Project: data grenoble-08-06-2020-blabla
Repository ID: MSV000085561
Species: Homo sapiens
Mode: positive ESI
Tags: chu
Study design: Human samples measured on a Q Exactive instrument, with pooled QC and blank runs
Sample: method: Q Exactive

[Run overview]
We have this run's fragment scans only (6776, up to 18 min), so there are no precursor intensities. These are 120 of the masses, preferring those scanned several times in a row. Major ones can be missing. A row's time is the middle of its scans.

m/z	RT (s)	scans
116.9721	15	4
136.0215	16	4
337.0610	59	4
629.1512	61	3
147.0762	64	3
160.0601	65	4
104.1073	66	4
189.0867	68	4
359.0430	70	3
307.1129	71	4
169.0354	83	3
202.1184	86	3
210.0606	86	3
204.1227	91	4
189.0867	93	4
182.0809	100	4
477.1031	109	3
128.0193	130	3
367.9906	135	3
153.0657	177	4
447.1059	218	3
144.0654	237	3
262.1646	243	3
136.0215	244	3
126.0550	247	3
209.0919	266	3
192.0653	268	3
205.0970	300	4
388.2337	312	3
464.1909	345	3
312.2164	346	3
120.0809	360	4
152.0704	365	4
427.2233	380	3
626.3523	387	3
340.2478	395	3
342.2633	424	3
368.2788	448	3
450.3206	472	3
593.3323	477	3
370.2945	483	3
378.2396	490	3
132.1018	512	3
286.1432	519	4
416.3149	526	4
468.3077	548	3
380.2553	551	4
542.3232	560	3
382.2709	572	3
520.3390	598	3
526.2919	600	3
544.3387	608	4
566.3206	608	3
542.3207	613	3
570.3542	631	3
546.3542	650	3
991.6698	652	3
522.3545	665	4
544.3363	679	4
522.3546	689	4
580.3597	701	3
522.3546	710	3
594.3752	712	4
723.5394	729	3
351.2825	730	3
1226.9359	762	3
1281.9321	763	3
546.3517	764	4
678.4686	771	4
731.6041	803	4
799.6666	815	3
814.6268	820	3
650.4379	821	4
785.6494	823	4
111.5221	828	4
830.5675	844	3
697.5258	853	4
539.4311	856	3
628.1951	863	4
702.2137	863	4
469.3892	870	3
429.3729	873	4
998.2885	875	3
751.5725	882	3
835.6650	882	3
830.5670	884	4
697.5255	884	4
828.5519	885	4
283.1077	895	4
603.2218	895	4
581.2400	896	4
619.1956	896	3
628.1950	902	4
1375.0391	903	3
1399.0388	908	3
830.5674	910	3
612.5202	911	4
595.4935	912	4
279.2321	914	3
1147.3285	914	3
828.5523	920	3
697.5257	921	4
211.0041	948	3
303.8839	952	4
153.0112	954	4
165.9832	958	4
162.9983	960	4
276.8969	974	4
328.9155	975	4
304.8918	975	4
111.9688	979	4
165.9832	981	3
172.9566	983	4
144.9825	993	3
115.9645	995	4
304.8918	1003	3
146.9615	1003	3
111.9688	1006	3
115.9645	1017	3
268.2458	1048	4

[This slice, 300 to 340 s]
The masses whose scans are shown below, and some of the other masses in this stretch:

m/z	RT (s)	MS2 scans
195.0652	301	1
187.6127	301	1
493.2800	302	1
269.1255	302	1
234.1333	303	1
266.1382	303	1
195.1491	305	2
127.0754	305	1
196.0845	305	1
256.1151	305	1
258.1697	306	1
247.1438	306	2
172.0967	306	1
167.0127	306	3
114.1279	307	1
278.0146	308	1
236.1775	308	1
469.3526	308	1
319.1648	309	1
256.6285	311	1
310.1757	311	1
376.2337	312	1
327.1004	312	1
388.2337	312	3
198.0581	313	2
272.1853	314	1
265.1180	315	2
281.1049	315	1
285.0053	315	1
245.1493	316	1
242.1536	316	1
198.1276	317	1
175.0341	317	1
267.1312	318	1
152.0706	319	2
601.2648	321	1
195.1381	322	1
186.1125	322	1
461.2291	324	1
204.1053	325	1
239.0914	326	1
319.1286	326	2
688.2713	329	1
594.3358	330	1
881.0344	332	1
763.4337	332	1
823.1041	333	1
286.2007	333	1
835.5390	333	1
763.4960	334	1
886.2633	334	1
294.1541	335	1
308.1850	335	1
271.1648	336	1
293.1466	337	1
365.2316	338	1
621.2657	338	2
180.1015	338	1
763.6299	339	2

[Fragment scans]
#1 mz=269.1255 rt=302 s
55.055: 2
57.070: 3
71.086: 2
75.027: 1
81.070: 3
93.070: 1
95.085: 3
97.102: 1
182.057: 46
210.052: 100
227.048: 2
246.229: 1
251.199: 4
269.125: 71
Likely Hypaphorine, C[N+](C)(C)C(Cc1c[nH]c2ccccc12)C(=O)O (C14H18N2O2, [M+Na]+). (p = 0.80).
Annotated peaks: 182.057: C10H9NNaO+ loss of C4H9NO | 210.052: C11H9NNaO2+ loss of C3H9N | 269.125: C14H18N2NaO2+ precursor
Structure candidates, most likely first: Hypaphorine, C[N+](C)(C)C(Cc1c[nH]c2ccccc12)C(=O)O as [M+Na]+, p=80% | 3-(1H-indol-3-yl)-2-(propylamino)propanoic acid, CCCNC(Cc1c[nH]c2ccccc12)C(=O)O as [M+Na]+, p=7% | other, p=13%

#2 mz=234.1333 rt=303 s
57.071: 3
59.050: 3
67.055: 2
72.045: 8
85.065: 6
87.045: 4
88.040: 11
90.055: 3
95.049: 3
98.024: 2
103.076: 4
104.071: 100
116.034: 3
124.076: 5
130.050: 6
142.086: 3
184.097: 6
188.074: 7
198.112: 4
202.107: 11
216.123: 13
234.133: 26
[M+H]+ of C10H19NO5; best candidate, uncertain: Methyl pantothenate, COC(=O)CCNC(=O)C(O)C(C)(C)CO. (p = 0.65). Likely class: Carboxylic acids and derivatives.
Annotated peaks: 72.045: C3H6NO+ | 85.065: C5H9O+ | 87.045: C4H7O2+ | 88.040: C3H6NO2+ | 104.071: C4H10NO2+ | 124.076: C7H10NO+ | 130.050: C5H8NO3+ | 184.097: C9H14NO3+ | 198.112: C10H16NO3+ loss of 2 H2O | 202.107: C9H16NO4+ loss of CH4O | 216.123: C10H18NO4+ loss of H2O | 234.133: C10H20NO5+ precursor
Structure candidates for C10H19NO5 [M+H]+, most likely first: Methyl pantothenate, COC(=O)CCNC(=O)C(O)C(C)(C)CO, p=65% | other, p=35%

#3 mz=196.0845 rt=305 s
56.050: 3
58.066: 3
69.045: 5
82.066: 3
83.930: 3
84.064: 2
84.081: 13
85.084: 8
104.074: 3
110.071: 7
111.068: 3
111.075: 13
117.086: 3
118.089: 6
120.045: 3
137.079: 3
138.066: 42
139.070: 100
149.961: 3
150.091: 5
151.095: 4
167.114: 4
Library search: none. Formula: undetermined. Small ions: 138.066 C6H8N3O+, 110.071 C5H8N3+, 84.081 C5H10N+.

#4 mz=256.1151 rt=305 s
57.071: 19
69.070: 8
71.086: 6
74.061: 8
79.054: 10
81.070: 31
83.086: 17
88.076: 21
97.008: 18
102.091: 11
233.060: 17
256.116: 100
Comes out with scan 2, and together they fit one molecule, C10H19NO5, as [M+H]+ there and [M+Na]+ here. That would make the ion C10H19NNaO5+.
Annotated peaks: 57.071: C4H9+ | 69.070: C5H9+ | 71.086: C5H11+ | 74.061: C3H8NO+ | 79.054: C6H7+ | 81.070: C6H9+ | 83.086: C6H11+ | 88.076: C4H10NO+ | 102.091: C5H12NO+ | 256.116: C10H19NNaO5+ precursor

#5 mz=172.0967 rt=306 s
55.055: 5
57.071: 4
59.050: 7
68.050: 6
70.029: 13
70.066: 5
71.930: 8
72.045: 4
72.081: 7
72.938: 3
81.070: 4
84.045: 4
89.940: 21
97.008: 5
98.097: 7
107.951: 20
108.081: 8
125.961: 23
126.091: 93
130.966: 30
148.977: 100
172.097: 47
The ion is C8H14NO3+. Much of the strong signal is not assigned to this ion.

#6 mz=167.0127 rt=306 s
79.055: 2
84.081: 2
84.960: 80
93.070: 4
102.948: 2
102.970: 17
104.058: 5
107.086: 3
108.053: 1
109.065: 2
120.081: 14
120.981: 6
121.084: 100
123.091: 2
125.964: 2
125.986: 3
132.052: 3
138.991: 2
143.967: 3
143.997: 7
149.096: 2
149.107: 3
Reads as inorganic or metal-containing ion. A better scan would help confirm this. (p = 0.78)

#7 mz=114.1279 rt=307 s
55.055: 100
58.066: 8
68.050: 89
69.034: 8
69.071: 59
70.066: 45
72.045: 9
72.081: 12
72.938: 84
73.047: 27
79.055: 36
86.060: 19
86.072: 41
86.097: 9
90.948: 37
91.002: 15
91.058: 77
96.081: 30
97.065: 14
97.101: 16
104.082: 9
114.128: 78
Tentative composition C7H16N+.

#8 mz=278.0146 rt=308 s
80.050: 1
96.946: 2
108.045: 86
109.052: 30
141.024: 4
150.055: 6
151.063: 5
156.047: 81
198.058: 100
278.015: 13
[M+H]+ of C9H11NO5S2; best candidate, uncertain: 3-(methylthio)acetaminophen sulfate, CSc1cc(NC(C)=O)ccc1OS(=O)(=O)O. (p = 0.58). Likely class: Organic sulfuric acids and derivatives.
Annotated peaks: 108.045: C6H6NO+ | 109.052: C6H7NO+• | 150.055: C8H8NO2+ | 156.047: C7H10NOS+ | 198.058: C9H12NO2S+ loss of SO3 | 278.015: C9H12NO5S2+ precursor
Structure candidates for C9H11NO5S2 [M+H]+, most likely first: 3-(methylthio)acetaminophen sulfate, CSc1cc(NC(C)=O)ccc1OS(=O)(=O)O, p=58% | other, p=42%

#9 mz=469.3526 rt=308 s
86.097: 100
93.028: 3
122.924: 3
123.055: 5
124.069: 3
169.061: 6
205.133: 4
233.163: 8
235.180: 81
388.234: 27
Tentative composition C28H45N4O2+. This ion alone may not settle the call.

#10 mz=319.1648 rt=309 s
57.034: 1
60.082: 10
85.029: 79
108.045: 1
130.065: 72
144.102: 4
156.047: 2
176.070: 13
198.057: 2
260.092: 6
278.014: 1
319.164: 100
[M+H]+ of C17H22N2O4; best candidate, uncertain: C[N+](C)(C)CC(CC(=O)[O-])OC(=O)Cc1c[nH]c2ccccc12. (p = 0.62). Likely class: Indoles and derivatives.
Annotated peaks: 60.082: C3H10N+ | 85.029: C4H5O2+ | 130.065: C9H8N+ | 144.102: C7H14NO2+ | 176.070: C10H10NO2+ | 260.092: C14H14NO4+ loss of C3H9N | 319.164: C17H23N2O4+ precursor
Structure candidates for C17H22N2O4 [M+H]+, most likely first: C[N+](C)(C)CC(CC(=O)[O-])OC(=O)Cc1c[nH]c2ccccc12, p=62% | other, p=38%

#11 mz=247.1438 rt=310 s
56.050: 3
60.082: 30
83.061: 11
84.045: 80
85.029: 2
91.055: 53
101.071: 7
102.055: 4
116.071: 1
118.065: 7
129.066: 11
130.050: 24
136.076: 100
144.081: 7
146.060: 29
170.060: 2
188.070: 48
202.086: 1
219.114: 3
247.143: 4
Comes out with scan 1, and together they fit one molecule, C14H18N2O2, as [M+Na]+ there and [M+H]+ here. From this scan alone: Likely Hypaphorine, C[N+](C)(C)C(Cc1c[nH]c2ccccc12)C(=O)O (C14H19N2O2, [M]+). (p = 0.84).
Annotated peaks: 60.082: C3H10N+ protonated trimethylamine | 83.061: C4H7N2+ | 84.045: C4H6NO+ | 91.055: C7H7+ | 101.071: C4H9N2O+ | 118.065: C8H8N+ (*c1c[nH]c2ccccc12) | 129.066: C5H9N2O2+ | 136.076: C8H10NO+ | 144.081: C10H10N+ | 146.060: C9H8NO+ | 188.070: C11H10NO2+ (*C(Cc1c[nH]c2ccccc12)C(=O)O) | 247.143: C14H19N2O2+ precursor
Structure candidates for C14H19N2O2 [M]+, most likely first: Hypaphorine, C[N+](C)(C)C(Cc1c[nH]c2ccccc12)C(=O)O, p=84% | other, p=16%

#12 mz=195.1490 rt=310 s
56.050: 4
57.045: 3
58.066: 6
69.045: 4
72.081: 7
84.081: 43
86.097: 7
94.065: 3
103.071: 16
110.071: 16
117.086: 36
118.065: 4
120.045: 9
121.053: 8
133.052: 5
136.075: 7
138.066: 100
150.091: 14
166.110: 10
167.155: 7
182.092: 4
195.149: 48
The ion is C11H19N2O+. A better scan would help confirm this.

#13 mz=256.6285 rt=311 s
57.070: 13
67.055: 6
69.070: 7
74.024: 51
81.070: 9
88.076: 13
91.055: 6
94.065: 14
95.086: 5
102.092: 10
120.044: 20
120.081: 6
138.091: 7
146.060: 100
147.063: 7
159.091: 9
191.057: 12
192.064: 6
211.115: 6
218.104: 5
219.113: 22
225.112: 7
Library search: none. Formula: undetermined.

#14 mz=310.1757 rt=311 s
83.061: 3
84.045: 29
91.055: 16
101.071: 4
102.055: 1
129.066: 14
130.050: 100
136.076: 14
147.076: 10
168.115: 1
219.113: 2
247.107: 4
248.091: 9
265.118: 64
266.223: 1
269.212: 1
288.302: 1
Ion C15H24N3O4+, likely [M+NH4]+ of C15H20N2O4; structure open. (p = 0.81). Likely class: Carboxylic acids and derivatives.
Annotated peaks: 84.045: C4H6NO+ | 91.055: C7H7+ | 129.066: C5H9N2O2+ | 130.050: C5H8NO3+ | 136.076: C8H10NO+ | 147.076: C5H11N2O3+
Structure candidates for C15H20N2O4 [M+NH4]+, most likely first: Phenyl-butyryl-glutamine, NC(=O)CCC(NC(=O)CCCc1ccccc1)C(=O)O, p=14% | other, p=86%

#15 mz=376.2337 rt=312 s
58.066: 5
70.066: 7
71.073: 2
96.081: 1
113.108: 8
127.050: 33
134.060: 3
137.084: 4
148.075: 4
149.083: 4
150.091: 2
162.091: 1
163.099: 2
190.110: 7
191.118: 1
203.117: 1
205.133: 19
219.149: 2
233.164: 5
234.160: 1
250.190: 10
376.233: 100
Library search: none. Tentative formulas, best first: C19H30N5O3+ 0.22. Small ions: 163.099 C8H11N4+, 150.091 C9H12NO+, 127.050 C5H7N2O2+, 113.108 C6H13N2+, 70.066 C4H8N+. Possible markers: 70.066 (proline immonium).

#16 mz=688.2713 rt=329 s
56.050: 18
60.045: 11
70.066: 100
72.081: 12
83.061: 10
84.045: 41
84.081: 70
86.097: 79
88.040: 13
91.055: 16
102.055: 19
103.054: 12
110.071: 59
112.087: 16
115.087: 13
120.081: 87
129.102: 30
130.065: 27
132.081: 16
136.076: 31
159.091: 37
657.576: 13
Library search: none. Formula: undetermined. Small ions: 136.076 C8H10NO+, 132.081 C9H10N+, 130.065 C9H8N+, 129.102 C6H13N2O+, 120.081 C8H10N+, 115.087 C5H11N2O+, 112.087 C5H10N3+, 110.071 C5H8N3+, 103.054 C8H7+, 102.055 C4H8NO2+, 91.055 C7H7+, 88.040 C3H6NO2+, 86.097 C5H12N+, 84.081 C5H10N+, 84.045 C4H6NO+, 83.061 C4H7N2+, 72.081 C4H10N+, 70.066 C4H8N+. Possible markers: 136.076 (tyrosine immonium), 130.065 (indole methylene), 120.081 (phenylalanine immonium).

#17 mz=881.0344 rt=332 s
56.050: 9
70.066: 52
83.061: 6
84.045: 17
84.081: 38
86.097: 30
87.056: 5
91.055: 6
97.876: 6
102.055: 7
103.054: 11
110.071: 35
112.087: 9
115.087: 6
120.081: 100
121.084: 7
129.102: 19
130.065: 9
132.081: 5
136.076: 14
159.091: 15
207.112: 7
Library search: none. Formula: undetermined. Small ions: 159.091 C10H11N2+, 136.076 C8H10NO+, 130.065 C9H8N+, 129.102 C6H13N2O+, 120.081 C8H10N+, 115.087 C5H11N2O+, 112.087 C5H10N3+, 110.071 C5H8N3+, 103.054 C8H7+, 102.055 C4H8NO2+, 91.055 C7H7+, 87.056 C3H7N2O+, 86.097 C5H12N+, 84.081 C5H10N+, 84.045 C4H6NO+, 83.061 C4H7N2+, 70.066 C4H8N+. Possible markers: 120.081 (phenylalanine immonium), 110.071 (histidine immonium), 86.097 (leucine or isoleucine immonium).

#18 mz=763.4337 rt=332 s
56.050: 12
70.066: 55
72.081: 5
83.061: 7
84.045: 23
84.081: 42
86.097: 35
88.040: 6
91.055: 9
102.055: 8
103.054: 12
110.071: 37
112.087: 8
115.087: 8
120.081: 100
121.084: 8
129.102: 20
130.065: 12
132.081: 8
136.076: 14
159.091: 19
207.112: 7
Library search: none. Formula: undetermined. Small ions: 136.076 C8H10NO+, 132.081 C9H10N+, 130.065 C9H8N+, 129.102 C6H13N2O+, 120.081 C8H10N+, 115.087 C5H11N2O+, 112.087 C5H10N3+, 110.071 C5H8N3+, 103.054 C8H7+, 102.055 C4H8NO2+, 91.055 C7H7+, 88.040 C3H6NO2+, 86.097 C5H12N+, 84.081 C5H10N+, 84.045 C4H6NO+, 83.061 C4H7N2+, 72.081 C4H10N+, 70.066 C4H8N+. Possible markers: 120.081 (phenylalanine immonium), 110.071 (histidine immonium), 86.097 (leucine or isoleucine immonium).

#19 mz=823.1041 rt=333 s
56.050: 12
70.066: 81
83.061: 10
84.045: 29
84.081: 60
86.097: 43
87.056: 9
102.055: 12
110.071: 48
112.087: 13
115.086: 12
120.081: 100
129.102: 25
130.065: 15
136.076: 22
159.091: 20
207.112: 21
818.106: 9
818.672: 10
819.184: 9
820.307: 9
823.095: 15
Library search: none. Formula: undetermined. Small ions: 136.076 C8H10NO+, 130.065 C9H8N+, 129.102 C6H13N2O+, 120.081 C8H10N+, 115.086 C5H11N2O+, 112.087 C5H10N3+, 110.071 C5H8N3+, 102.055 C4H8NO2+, 87.056 C3H7N2O+, 86.097 C5H12N+, 84.081 C5H10N+, 84.045 C4H6NO+, 83.061 C4H7N2+, 70.066 C4H8N+, 56.050 C3H6N+. Possible markers: 136.076 (tyrosine immonium), 130.065 (indole methylene), 120.081 (phenylalanine immonium).

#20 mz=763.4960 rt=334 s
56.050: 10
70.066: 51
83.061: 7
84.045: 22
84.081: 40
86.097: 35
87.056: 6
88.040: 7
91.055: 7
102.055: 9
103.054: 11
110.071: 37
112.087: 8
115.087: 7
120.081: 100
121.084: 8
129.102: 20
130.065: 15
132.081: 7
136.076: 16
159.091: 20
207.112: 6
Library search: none. Formula: undetermined. Small ions: 136.076 C8H10NO+, 132.081 C9H10N+, 130.065 C9H8N+, 129.102 C6H13N2O+, 120.081 C8H10N+, 115.087 C5H11N2O+, 112.087 C5H10N3+, 110.071 C5H8N3+, 103.054 C8H7+, 102.055 C4H8NO2+, 91.055 C7H7+, 88.040 C3H6NO2+, 87.056 C3H7N2O+, 86.097 C5H12N+, 84.081 C5H10N+, 84.045 C4H6NO+, 83.061 C4H7N2+, 70.066 C4H8N+. Possible markers: 136.076 (tyrosine immonium), 120.081 (phenylalanine immonium), 110.071 (histidine immonium).

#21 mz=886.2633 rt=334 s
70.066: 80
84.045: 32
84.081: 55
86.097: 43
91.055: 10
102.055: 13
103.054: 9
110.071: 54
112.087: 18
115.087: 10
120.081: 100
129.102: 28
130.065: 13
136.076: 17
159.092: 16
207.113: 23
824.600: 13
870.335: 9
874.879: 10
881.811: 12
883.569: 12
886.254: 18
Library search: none. Formula: undetermined. Small ions: 159.092 C10H11N2+, 136.076 C8H10NO+, 129.102 C6H13N2O+, 120.081 C8H10N+, 115.087 C5H11N2O+, 112.087 C5H10N3+, 110.071 C5H8N3+, 103.054 C8H7+, 102.055 C4H8NO2+, 91.055 C7H7+, 86.097 C5H12N+, 84.081 C5H10N+, 84.045 C4H6NO+, 70.066 C4H8N+. Possible markers: 159.092 (tryptophan immonium), 136.076 (tyrosine immonium), 120.081 (phenylalanine immonium).

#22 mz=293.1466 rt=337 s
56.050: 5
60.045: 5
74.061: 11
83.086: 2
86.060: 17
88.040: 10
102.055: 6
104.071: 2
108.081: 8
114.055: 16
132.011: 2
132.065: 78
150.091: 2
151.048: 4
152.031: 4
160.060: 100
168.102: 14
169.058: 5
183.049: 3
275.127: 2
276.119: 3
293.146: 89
Ion C13H22N2NaO4+, likely [M+Na]+ of C13H22N2O4; structure open. (p = 0.87). Likely class: Carboxylic acids and derivatives. This ion alone may not settle the call.
Annotated peaks: 56.050: C3H6N+ | 60.045: C2H6NO+ | 74.061: C3H8NO+ | 86.060: C4H8NO+ | 88.040: C3H6NO2+ | 102.055: C4H8NO2+ | 108.081: C7H10N+ | 114.055: C5H8NO2+ | 132.065: C5H10NO3+ | 151.048: C5H8N2NaO2+ | 152.031: C5H7NNaO3+ | 160.060: C6H10NO4+ | 168.102: C9H14NO2+ | 169.058: C5H10N2NaO3+ | 293.146: C13H22N2NaO4+ precursor

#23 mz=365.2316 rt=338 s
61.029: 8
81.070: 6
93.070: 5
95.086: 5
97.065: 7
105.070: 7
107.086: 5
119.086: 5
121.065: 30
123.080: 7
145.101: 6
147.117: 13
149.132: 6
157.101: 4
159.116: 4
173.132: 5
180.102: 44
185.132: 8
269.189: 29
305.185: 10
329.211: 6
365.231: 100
Ion C21H33O5+, likely [M+H]+ of C21H32O5; structure open. (p = 0.98). Likely class: Steroids and steroid derivatives.
Annotated peaks: 61.029: C2H5O2+ | 81.070: C6H9+ | 93.070: C7H9+ | 95.086: C7H11+ | 97.065: C6H9O+ | 105.070: C8H9+ | 107.086: C8H11+ | 119.086: C9H11+ | 121.065: C8H9O+ | 123.080: C8H11O+ | 145.101: C11H13+ | 147.117: C11H15+ | 149.132: C11H17+ | 157.101: C12H13+ | 159.116: C12H15+ | 173.132: C13H17+ | 185.132: C14H17+ | 329.211: C21H29O3+ loss of 2 H2O | 365.231: C21H33O5+ precursor
Structure candidates for C21H32O5 [M+H]+, most likely first: 20alpha-Dihydrocortisol, CC12CCC(=O)C=C1CCC1C2C(O)CC2(C)C1CCC2(O)C(O)CO, p=48% | CC12C(=CC(=O)CC1O)CCC1C2CCC2(C)C1CCC2(O)C(O)CO, p=7% | other, p=45%

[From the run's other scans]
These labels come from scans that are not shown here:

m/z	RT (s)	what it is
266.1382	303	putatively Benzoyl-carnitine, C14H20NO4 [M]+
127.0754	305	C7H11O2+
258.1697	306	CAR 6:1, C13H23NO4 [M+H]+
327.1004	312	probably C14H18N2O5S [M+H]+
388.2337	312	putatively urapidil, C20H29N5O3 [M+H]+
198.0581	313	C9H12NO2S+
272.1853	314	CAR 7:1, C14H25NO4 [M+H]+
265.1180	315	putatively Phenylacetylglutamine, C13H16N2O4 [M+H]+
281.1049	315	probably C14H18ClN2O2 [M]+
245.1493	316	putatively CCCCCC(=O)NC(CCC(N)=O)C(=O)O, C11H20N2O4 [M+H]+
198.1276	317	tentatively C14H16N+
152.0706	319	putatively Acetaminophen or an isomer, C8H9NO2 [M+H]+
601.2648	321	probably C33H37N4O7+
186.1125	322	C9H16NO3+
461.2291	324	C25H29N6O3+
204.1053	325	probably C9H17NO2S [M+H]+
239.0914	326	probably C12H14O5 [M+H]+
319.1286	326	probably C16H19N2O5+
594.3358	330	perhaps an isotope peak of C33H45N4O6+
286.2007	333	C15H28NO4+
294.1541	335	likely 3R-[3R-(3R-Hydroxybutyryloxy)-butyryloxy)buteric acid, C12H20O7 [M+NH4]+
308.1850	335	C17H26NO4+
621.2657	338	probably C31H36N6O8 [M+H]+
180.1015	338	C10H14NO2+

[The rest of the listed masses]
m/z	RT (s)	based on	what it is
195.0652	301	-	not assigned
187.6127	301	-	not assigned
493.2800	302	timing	probably [2M+H]+ of the molecule that gives 269.1255 (likely Hypaphorine)
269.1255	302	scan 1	likely Hypaphorine, C14H18N2O2 [M+Na]+
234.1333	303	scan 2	tentatively Methyl pantothenate, C10H19NO5 [M+H]+
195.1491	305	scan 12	probably C11H19N2O+
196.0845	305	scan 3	not assigned
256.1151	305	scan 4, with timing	probably [M+Na]+ of the molecule that gives 234.1333 (tentatively Methyl pantothenate)
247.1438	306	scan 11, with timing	likely Hypaphorine, C14H19N2O2 [M]+, though it may just be [M+H]+ of the molecule that gives 269.1255 (likely Hypaphorine)
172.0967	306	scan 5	probably C8H14NO3+ (the spectrum may be mixed)
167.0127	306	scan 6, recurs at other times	probably an inorganic or metal-containing ion (perhaps background, or a peak's tail)
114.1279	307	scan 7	tentatively C7H16N+
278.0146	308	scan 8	tentatively 3-(methylthio)acetaminophen sulfate, C9H11NO5S2 [M+H]+
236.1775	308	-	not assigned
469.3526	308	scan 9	tentatively C28H45N4O2+
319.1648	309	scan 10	tentatively C[N+](C)(C)CC(CC(=O)[O-])OC(=O)Cc1c[nH]c2ccccc12, C17H22N2O4 [M+H]+
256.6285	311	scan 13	not assigned
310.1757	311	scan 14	probably C15H20N2O4 [M+NH4]+
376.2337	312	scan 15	not assigned
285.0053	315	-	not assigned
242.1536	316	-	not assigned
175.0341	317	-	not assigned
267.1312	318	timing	probably [M+Na]+ of the molecule that gives 245.1493 (putatively CCCCCC(=O)NC(CCC(N)=O)C(=O)O)
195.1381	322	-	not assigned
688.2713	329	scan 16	not assigned
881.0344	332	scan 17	not assigned
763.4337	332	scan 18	not assigned
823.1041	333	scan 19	not assigned
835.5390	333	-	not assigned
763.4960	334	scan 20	not assigned
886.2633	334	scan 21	not assigned
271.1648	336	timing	probably [M+H]+ of the molecule that gives 293.1466 (C13H22N2O4)
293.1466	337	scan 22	probably C13H22N2O4 [M+Na]+
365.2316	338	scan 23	probably C21H32O5 [M+H]+
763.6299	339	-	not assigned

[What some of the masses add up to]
- At 302 s, 2 masses probably come from one molecule, likely Hypaphorine (C14H18N2O2): 269.1255 [M+Na]+ and 493.2800 [2M+H]+.
- At 303 s, 2 masses probably come from one molecule, tentatively Methyl pantothenate (C10H19NO5): 234.1333 [M+H]+ and 256.1151 [M+Na]+.
- At 316 s, 2 masses probably come from one molecule, putatively CCCCCC(=O)NC(CCC(N)=O)C(=O)O (C11H20N2O4): 245.1493 [M+H]+ and 267.1312 [M+Na]+.
- At 337 s, 2 masses probably come from one molecule, C13H22N2O4: 293.1466 [M+Na]+ and 271.1648 [M+H]+.